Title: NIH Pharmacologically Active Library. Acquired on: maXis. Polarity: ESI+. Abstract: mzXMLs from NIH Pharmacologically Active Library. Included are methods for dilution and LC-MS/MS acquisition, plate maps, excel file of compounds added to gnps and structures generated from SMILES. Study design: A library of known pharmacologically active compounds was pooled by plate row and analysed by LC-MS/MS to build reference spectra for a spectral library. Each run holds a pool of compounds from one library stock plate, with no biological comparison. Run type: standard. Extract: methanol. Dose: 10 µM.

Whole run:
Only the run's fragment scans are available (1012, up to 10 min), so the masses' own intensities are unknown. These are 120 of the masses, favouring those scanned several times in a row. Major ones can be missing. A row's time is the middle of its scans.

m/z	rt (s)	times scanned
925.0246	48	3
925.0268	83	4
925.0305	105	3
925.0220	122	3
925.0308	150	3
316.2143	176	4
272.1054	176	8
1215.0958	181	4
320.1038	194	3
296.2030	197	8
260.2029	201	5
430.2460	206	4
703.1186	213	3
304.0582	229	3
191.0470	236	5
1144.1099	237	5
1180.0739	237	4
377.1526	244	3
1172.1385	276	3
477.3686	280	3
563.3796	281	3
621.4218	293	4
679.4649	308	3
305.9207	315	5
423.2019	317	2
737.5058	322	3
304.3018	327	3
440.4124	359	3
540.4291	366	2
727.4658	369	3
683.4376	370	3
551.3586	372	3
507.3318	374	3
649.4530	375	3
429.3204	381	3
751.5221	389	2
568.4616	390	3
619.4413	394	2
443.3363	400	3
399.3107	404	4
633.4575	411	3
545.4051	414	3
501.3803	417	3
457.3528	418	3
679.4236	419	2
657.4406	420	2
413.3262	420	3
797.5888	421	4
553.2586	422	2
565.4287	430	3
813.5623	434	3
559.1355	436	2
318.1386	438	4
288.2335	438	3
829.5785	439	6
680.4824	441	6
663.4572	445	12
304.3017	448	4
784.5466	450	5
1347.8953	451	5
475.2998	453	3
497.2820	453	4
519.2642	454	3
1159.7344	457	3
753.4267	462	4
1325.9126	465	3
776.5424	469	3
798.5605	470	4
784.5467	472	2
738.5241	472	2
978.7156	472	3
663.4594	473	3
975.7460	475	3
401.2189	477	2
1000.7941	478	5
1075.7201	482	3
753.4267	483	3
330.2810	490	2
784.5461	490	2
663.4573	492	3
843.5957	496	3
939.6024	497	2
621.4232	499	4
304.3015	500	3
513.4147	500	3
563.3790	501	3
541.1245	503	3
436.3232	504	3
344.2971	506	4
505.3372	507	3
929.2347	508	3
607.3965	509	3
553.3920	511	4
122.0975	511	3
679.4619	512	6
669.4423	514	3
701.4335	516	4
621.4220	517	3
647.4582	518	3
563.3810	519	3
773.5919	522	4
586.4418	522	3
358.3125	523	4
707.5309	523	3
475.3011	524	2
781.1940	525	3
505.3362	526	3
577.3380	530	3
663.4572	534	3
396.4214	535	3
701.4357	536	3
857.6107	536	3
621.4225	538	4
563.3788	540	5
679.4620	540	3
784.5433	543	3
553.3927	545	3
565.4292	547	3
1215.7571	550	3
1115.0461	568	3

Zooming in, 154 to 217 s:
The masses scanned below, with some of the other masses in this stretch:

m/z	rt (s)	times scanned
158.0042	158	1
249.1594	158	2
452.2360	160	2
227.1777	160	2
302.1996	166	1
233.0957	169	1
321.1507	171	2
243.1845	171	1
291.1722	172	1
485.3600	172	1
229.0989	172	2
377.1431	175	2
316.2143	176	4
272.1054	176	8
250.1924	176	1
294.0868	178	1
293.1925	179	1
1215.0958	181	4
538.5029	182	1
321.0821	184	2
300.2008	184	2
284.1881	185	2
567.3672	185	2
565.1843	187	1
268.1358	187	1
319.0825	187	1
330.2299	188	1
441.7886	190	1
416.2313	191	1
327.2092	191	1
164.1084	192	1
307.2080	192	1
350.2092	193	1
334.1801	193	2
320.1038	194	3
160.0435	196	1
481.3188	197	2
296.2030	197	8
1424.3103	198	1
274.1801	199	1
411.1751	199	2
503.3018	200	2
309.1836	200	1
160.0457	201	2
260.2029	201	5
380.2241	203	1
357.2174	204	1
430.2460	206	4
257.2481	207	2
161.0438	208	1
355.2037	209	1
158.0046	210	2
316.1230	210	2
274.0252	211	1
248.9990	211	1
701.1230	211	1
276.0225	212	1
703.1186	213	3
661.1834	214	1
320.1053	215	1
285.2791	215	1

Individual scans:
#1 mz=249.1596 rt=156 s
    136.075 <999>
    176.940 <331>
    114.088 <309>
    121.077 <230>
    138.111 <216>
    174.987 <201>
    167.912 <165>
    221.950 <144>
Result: The ion is C12H22N2NaO2+. A better scan would help confirm this. Estimated probability 0.92.

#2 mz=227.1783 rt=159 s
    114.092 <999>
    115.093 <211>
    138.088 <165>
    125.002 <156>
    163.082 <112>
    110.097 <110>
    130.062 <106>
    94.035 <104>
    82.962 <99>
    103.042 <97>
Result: The ion is C12H23N2O2+. A better scan would help confirm this. Estimated probability 0.93.

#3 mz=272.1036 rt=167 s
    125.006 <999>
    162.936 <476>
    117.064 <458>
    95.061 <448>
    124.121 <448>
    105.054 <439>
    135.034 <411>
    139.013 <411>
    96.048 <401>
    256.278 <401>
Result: Best ion formula, uncertain: C14H14N3O3+. A better scan would help confirm this. Much of the strong signal is not assigned to this ion.

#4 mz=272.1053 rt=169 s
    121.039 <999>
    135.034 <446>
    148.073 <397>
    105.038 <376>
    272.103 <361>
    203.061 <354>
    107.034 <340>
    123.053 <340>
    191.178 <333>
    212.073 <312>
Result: Best ion formula, uncertain: C14H14N3O3+. A better scan would help confirm this. Much of the strong signal is not assigned to this ion.

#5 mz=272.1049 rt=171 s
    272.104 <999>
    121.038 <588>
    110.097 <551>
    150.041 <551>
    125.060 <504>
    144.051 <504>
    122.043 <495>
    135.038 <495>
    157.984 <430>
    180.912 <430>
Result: Tentatively Ftivazide, COc1cc(C=NNC(=O)c2ccncc2)ccc1O (C14H13N3O3, [M+H]+).

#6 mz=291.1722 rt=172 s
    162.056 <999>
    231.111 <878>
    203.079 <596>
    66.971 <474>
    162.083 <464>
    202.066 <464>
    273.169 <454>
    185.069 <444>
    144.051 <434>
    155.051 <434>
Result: The ion is C16H23N2O3+. A better scan would help confirm this. Much of the strong signal is not assigned to this ion.

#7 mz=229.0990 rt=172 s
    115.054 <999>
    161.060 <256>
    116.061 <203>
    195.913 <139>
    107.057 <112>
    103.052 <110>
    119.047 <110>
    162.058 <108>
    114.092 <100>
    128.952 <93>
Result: Fragment formulas: 161.060 C10H9O2+, 119.047 C8H7O+, 115.054 C9H7+, 103.052 C8H7+. The ion is C13H13N2O2+. Estimated probability 1.00.

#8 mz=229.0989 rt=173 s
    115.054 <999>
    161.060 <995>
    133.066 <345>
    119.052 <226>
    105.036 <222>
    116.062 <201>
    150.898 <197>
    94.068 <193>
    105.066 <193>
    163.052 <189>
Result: Best ion formula, uncertain: C13H13N2O2+.

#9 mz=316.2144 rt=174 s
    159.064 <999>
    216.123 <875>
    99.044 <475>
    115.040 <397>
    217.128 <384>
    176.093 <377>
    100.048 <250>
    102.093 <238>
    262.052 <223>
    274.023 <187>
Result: Best ion formula, uncertain: C16H30NO5+. A better scan would help confirm this. Estimated probability 0.78.
Candidates, with the chance of each: COC(=O)CCC(=O)OCCN1C(C)(C)CC(O)CC1(C)C as [M+H]+: 0.10 | CCC=CC[N+](C)(CCOC)CCOC(=O)CCC(=O)OC as [M]+: 0.05 | COC(=O)CCC(=O)OCCN1C(C)(C)CCC(O)C1(C)C as [M+H]+: 0.03 | other: 0.82

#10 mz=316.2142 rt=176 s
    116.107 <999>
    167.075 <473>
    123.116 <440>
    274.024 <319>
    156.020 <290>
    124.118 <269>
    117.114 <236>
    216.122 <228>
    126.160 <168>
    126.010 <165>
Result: Best ion formula, uncertain: C16H30NO5+. A better scan would help confirm this. Much of the strong signal is not assigned to this ion.

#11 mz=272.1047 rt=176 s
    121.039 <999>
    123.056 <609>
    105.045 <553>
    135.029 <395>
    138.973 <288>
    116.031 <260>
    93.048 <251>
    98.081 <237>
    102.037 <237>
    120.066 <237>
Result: Tentatively Ftivazide, COc1cc(C=NNC(=O)c2ccncc2)ccc1O (C14H13N3O3, [M+H]+).

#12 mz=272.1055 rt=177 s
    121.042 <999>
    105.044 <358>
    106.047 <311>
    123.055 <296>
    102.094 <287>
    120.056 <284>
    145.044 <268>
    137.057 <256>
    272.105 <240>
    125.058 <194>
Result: Best ion formula, uncertain: C14H14N3O3+. Much of the strong signal is not assigned to this ion.

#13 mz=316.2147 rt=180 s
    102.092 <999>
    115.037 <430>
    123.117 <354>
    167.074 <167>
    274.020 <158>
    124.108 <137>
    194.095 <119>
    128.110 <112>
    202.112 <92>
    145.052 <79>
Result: Best ion formula, uncertain: C16H30NO5+. A better scan would help confirm this. Estimated probability 0.72.
Candidates, with the chance of each: COC(=O)CCC(=O)OCCN1C(C)(C)CC(O)CC1(C)C as [M+H]+: 0.09 | CCC=CC[N+](C)(CCOC)CCOC(=O)CCC(=O)OC as [M]+: 0.04 | other: 0.87

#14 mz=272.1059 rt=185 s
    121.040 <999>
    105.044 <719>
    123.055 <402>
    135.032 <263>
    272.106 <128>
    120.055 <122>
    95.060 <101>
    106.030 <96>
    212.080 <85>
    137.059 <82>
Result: Peaks explained: 123.055 C6H7N2O+, 121.040 C6H5N2O+, 105.044 C6H5N2+. Tentatively Ftivazide, COc1cc(C=NNC(=O)c2ccncc2)ccc1O (C14H13N3O3, [M+H]+). Estimated probability 0.51. Likely class: Phenols.
Candidates for C14H13N3O3 [M+H]+, with the chance of each: Ftivazide, COc1cc(C=NNC(=O)c2ccncc2)ccc1O: 0.51 | COc1cccc(C=NNC(=O)c2ccncc2)c1O: 0.18 | other: 0.31

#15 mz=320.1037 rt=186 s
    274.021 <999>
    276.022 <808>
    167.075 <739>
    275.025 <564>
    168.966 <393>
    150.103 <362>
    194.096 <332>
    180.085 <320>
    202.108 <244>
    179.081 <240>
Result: Best ion formula, uncertain: C13H15ClN7O+. A better scan would help confirm this. Much of the strong signal is not assigned to this ion.

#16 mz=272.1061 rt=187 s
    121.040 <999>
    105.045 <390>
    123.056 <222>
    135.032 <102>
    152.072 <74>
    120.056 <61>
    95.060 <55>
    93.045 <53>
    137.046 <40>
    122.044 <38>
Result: Tentatively Ftivazide, COc1cc(C=NNC(=O)c2ccncc2)ccc1O (C14H13N3O3, [M+H]+). Estimated probability 0.52.
Candidates for C14H13N3O3 [M+H]+, with the chance of each: Ftivazide, COc1cc(C=NNC(=O)c2ccncc2)ccc1O: 0.52 | COc1cccc(C=NNC(=O)c2ccncc2)c1O: 0.18 | other: 0.30

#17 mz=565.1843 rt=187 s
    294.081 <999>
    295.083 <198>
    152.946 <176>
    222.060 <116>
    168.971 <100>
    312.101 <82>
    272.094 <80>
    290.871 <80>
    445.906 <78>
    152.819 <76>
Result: [2M+Na]+ of C14H13N3O3: Ftivazide, COc1cc(C=NNC(=O)c2ccncc2)ccc1O, or an isomer much like it. Estimated probability 0.92. Likely class: Phenols. This ion alone may not settle the call.

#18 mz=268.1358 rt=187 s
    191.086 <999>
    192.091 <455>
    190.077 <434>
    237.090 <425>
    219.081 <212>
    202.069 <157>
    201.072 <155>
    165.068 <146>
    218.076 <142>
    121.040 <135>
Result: The ion is C17H18NO2+. Estimated probability 0.97. Likely class: Aporphines.

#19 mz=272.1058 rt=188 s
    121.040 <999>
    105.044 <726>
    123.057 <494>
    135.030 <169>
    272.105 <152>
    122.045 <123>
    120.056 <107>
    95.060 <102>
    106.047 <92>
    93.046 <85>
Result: Tentatively Ftivazide, COc1cc(C=NNC(=O)c2ccncc2)ccc1O (C14H13N3O3, [M+H]+). Estimated probability 0.50. Likely class: Phenols.
Candidates for C14H13N3O3 [M+H]+, with the chance of each: Ftivazide, COc1cc(C=NNC(=O)c2ccncc2)ccc1O: 0.50 | COc1cccc(C=NNC(=O)c2ccncc2)c1O: 0.18 | other: 0.32

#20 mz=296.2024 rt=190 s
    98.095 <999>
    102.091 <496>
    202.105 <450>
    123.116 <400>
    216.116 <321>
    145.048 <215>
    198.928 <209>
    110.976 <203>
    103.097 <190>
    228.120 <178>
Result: Best ion formula, uncertain: C20H26NO+. Much of the strong signal is not assigned to this ion.

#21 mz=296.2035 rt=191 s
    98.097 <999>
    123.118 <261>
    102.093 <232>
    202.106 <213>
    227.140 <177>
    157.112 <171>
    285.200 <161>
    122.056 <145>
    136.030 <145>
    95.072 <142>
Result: Assigned product ions: 123.118 C9H15+, 98.097 C6H12N+. Best ion formula, uncertain: C20H26NO+. Much of the strong signal is not assigned to this ion.

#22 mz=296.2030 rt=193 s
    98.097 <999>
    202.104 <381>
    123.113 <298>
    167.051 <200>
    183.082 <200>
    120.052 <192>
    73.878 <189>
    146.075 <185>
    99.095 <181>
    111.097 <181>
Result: Best ion formula, uncertain: C20H26NO+. Much of the strong signal is not assigned to this ion.

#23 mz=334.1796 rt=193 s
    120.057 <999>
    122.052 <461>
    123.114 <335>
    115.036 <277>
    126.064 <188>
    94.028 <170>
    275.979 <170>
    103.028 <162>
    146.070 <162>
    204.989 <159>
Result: C20H25NNaO2+; most likely C20H25NO2 as [M+Na]+. No structure assigned. This ion alone may not settle the call. Estimated probability 0.81.

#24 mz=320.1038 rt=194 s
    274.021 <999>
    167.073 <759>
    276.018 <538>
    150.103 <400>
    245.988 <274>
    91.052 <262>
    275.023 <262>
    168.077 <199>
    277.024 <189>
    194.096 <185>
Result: Best ion formula, uncertain: C13H15ClN7O+. Much of the strong signal is not assigned to this ion.

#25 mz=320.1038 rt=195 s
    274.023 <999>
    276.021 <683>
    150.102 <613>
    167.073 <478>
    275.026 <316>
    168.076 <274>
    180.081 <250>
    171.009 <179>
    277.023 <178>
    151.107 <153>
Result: Best ion formula, uncertain: C13H15ClN7O+. A better scan would help confirm this. Much of the strong signal is not assigned to this ion.

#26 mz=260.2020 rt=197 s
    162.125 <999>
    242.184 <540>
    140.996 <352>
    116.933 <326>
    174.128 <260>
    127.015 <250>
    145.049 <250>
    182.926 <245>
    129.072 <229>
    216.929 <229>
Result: Tentatively Vesamicol, OC1CCCCC1N1CCC(c2ccccc2)CC1 (C17H25NO, [M+H]+). Much of the strong signal is not assigned to this ion.

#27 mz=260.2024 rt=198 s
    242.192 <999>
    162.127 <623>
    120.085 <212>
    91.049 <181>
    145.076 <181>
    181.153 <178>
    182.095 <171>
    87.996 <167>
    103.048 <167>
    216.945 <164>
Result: Precursor loses H2O to 242.192. Tentatively Vesamicol, OC1CCCCC1N1CCC(c2ccccc2)CC1 (C17H25NO, [M+H]+). Much of the strong signal is not assigned to this ion.

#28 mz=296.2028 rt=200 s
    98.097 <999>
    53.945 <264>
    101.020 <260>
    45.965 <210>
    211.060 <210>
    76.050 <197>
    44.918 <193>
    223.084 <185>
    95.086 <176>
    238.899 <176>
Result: Best ion formula, uncertain: C20H26NO+. Much of the strong signal is not assigned to this ion.

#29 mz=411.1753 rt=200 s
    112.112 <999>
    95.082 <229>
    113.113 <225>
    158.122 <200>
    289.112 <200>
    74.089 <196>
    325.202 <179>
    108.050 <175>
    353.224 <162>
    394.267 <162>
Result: Best ion formula, uncertain: C17H32ClN2O5S+.

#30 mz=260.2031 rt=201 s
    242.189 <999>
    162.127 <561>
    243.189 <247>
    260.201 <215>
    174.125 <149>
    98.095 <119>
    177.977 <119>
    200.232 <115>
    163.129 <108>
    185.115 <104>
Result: Assigned product ions: 242.189 C17H24N+, 174.125 C12H16N+, 162.127 C11H16N+, 98.095 C6H12N+. Tentatively Vesamicol, OC1CCCCC1N1CCC(c2ccccc2)CC1 (C17H25NO, [M+H]+). Estimated probability 0.58. Likely class: Piperidines.
Candidates for C17H25NO [M+H]+, with the chance of each: Vesamicol, OC1CCCCC1N1CCC(c2ccccc2)CC1: 0.58 | other: 0.42

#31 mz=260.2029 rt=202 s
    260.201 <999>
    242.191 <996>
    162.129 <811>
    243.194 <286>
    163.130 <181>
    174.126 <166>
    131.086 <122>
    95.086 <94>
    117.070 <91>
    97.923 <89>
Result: Assigned ions: 242.191 C17H24N+, 174.126 C12H16N+, 162.129 C11H16N+, 131.086 C10H11+. Vesamicol, OC1CCCCC1N1CCC(c2ccccc2)CC1; C17H25NO, [M+H]+. No standard was run. Estimated probability 0.93. Likely class: Piperidines.
Candidates for C17H25NO [M+H]+, with the chance of each: Vesamicol, OC1CCCCC1N1CCC(c2ccccc2)CC1: 0.93 | other: 0.07

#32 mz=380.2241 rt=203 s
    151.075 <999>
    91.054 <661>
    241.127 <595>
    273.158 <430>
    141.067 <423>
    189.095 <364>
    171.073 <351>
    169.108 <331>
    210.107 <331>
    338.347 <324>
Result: Tentatively donepezil, COc1cc2c(cc1OC)C(=O)C(CC1CCN(Cc3ccccc3)CC1)C2 (C24H29NO3, [M+H]+). Much of the strong signal is not assigned to this ion.

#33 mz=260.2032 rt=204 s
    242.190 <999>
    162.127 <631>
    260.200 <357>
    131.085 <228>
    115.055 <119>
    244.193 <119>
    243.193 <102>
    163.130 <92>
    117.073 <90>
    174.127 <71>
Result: Vesamicol, OC1CCCCC1N1CCC(c2ccccc2)CC1; C17H25NO, [M+H]+. No standard was run. Estimated probability 0.96.
Candidates for C17H25NO [M+H]+, with the chance of each: Vesamicol, OC1CCCCC1N1CCC(c2ccccc2)CC1: 0.96 | other: 0.04

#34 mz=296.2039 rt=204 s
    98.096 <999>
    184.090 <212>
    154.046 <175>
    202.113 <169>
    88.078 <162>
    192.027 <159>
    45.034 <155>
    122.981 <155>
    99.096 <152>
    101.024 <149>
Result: Best ion formula, uncertain: C20H26NO+. Much of the strong signal is not assigned to this ion.

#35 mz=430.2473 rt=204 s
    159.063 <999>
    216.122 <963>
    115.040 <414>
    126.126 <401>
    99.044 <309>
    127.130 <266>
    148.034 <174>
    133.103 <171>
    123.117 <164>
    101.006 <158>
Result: Likely COC(=O)CCC(=O)OCCN1C(C)(C)CC(OC(=O)CCC(=O)OC)CC1(C)C (C21H35NO8, [M+H]+). A better scan would help confirm this. Estimated probability 0.73.
Candidates for C21H35NO8 [M+H]+, with the chance of each: COC(=O)CCC(=O)OCCN1C(C)(C)CC(OC(=O)CCC(=O)OC)CC1(C)C: 0.73 | other: 0.27

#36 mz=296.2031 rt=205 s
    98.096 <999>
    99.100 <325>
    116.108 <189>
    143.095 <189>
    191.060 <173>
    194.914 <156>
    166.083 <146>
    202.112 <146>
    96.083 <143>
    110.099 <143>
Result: Fragments: 116.108 C6H14NO+, 98.096 C6H12N+. Best ion formula, uncertain: C20H26NO+. Much of the strong signal is not assigned to this ion.

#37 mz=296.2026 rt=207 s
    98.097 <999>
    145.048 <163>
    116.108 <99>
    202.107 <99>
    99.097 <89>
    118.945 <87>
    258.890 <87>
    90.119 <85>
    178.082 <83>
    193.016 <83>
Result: Peaks explained: 116.108 C6H14NO+, 98.097 C6H12N+. Best ion formula, uncertain: C20H26NO+. Estimated probability 0.60.

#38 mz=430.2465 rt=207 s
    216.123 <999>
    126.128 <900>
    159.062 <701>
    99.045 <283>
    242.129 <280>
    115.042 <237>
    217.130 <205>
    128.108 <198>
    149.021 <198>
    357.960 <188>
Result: Likely COC(=O)CCC(=O)OCCN1C(C)(C)CC(OC(=O)CCC(=O)OC)CC1(C)C (C21H35NO8, [M+H]+). A better scan would help confirm this. Estimated probability 0.73.
Candidates for C21H35NO8 [M+H]+, with the chance of each: COC(=O)CCC(=O)OCCN1C(C)(C)CC(OC(=O)CCC(=O)OC)CC1(C)C: 0.73 | other: 0.27

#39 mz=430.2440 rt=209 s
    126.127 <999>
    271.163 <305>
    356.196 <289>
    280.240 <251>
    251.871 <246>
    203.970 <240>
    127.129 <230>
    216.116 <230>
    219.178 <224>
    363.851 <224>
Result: The ion is C21H36NO8+. A better scan would help confirm this. Much of the strong signal is not assigned to this ion.

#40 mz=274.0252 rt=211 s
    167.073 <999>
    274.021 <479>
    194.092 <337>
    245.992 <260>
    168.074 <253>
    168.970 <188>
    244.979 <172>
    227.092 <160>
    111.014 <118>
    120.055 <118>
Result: Precursor loses C2H4 to 245.992. The ion is C10H5ClN7O+. Possibly formed in the source. Much of the strong signal is not assigned to this ion.

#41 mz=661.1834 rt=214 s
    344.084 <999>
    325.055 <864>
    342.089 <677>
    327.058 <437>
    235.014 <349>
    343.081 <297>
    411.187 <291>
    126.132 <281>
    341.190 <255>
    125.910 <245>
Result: Benzamil, N=C(NCc1ccccc1)NC(=O)c1nc(Cl)c(N)nc1N; C13H14ClN7O, [2M+Na]+. No standard was run. Estimated probability 0.92. Likely class: Diazines. This ion alone may not settle the call.

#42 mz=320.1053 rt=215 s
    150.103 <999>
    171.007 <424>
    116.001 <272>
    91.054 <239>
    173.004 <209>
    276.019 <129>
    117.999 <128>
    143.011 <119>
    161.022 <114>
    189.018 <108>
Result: Comes out with scan 41, and together they fit one molecule, C13H14ClN7O, as [2M+Na]+ there and [M+H]+ here. Benzamil, N=C(NCc1ccccc1)NC(=O)c1nc(Cl)c(N)nc1N; C13H14ClN7O, [M+H]+. No standard was run. Estimated probability 1.00. Likely class: Diazines.
Candidates for C13H14ClN7O [M+H]+, with the chance of each: Benzamil, N=C(NCc1ccccc1)NC(=O)c1nc(Cl)c(N)nc1N: 1.00 | other: 0.00

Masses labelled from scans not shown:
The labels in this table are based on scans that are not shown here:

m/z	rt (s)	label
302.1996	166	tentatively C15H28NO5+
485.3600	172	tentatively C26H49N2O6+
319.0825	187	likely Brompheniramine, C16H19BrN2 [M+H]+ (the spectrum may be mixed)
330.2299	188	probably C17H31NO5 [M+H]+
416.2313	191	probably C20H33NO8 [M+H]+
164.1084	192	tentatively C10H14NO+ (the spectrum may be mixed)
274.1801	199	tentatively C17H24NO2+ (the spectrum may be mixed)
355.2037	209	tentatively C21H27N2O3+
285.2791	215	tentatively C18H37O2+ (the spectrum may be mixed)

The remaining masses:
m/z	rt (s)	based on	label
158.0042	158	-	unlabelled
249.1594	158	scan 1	probably C12H22N2NaO2+
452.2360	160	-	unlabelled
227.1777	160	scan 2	probably C12H23N2O2+
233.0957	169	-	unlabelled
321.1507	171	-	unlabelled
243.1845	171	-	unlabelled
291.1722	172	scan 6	probably C16H23N2O3+ (the spectrum may be mixed)
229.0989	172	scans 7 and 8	C13H13N2O2+
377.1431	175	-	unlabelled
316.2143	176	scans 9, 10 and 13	tentatively C16H30NO5+
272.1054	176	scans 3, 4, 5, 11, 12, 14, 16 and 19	tentatively Ftivazide, C14H13N3O3 [M+H]+
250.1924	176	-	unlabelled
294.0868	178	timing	probably [M+Na]+ of the molecule that gives 272.1054 (tentatively Ftivazide)
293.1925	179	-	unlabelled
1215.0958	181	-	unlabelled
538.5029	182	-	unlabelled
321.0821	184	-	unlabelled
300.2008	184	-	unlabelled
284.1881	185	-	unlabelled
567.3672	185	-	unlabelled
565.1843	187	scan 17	likely Ftivazide or an isomer, C14H13N3O3 [2M+Na]+
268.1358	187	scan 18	C17H18NO2+
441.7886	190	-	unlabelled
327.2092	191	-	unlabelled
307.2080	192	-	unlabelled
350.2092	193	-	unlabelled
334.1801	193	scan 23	probably C20H25NO2 [M+Na]+
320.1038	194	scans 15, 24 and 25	tentatively C13H15ClN7O+ (the spectrum may be mixed)
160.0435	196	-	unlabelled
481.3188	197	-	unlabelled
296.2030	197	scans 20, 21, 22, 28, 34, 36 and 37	tentatively C20H26NO+ (the spectrum may be mixed)
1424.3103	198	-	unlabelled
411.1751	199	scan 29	tentatively C17H32ClN2O5S+
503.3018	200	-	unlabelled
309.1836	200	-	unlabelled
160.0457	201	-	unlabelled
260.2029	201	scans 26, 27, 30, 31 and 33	Vesamicol, C17H25NO [M+H]+
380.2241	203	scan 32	tentatively donepezil, C24H29NO3 [M+H]+ (the spectrum may be mixed)
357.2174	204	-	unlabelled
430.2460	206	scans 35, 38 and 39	likely COC(=O)CCC(=O)OCCN1C(C)(C)CC(OC(=O)CCC(=O)OC)CC1(C)C, C21H35NO8 [M+H]+, usually a lab contaminant
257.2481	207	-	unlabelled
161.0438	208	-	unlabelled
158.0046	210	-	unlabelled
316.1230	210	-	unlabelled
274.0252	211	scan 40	probably C10H5ClN7O+ (the spectrum may be mixed)
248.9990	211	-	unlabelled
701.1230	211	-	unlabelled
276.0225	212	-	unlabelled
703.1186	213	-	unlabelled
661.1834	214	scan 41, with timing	probably [2M+Na]+ of the molecule that gives 320.1053 (Benzamil)
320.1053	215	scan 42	Benzamil, C13H14ClN7O [M+H]+

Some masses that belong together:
- At 176 s, 2 masses probably come from one molecule, tentatively Ftivazide (C14H13N3O3): 272.1054 [M+H]+ and 294.0868 [M+Na]+.
- At 215 s, 2 masses probably come from one molecule, Benzamil (C13H14ClN7O): 320.1053 [M+H]+ and 661.1834 [2M+Na]+.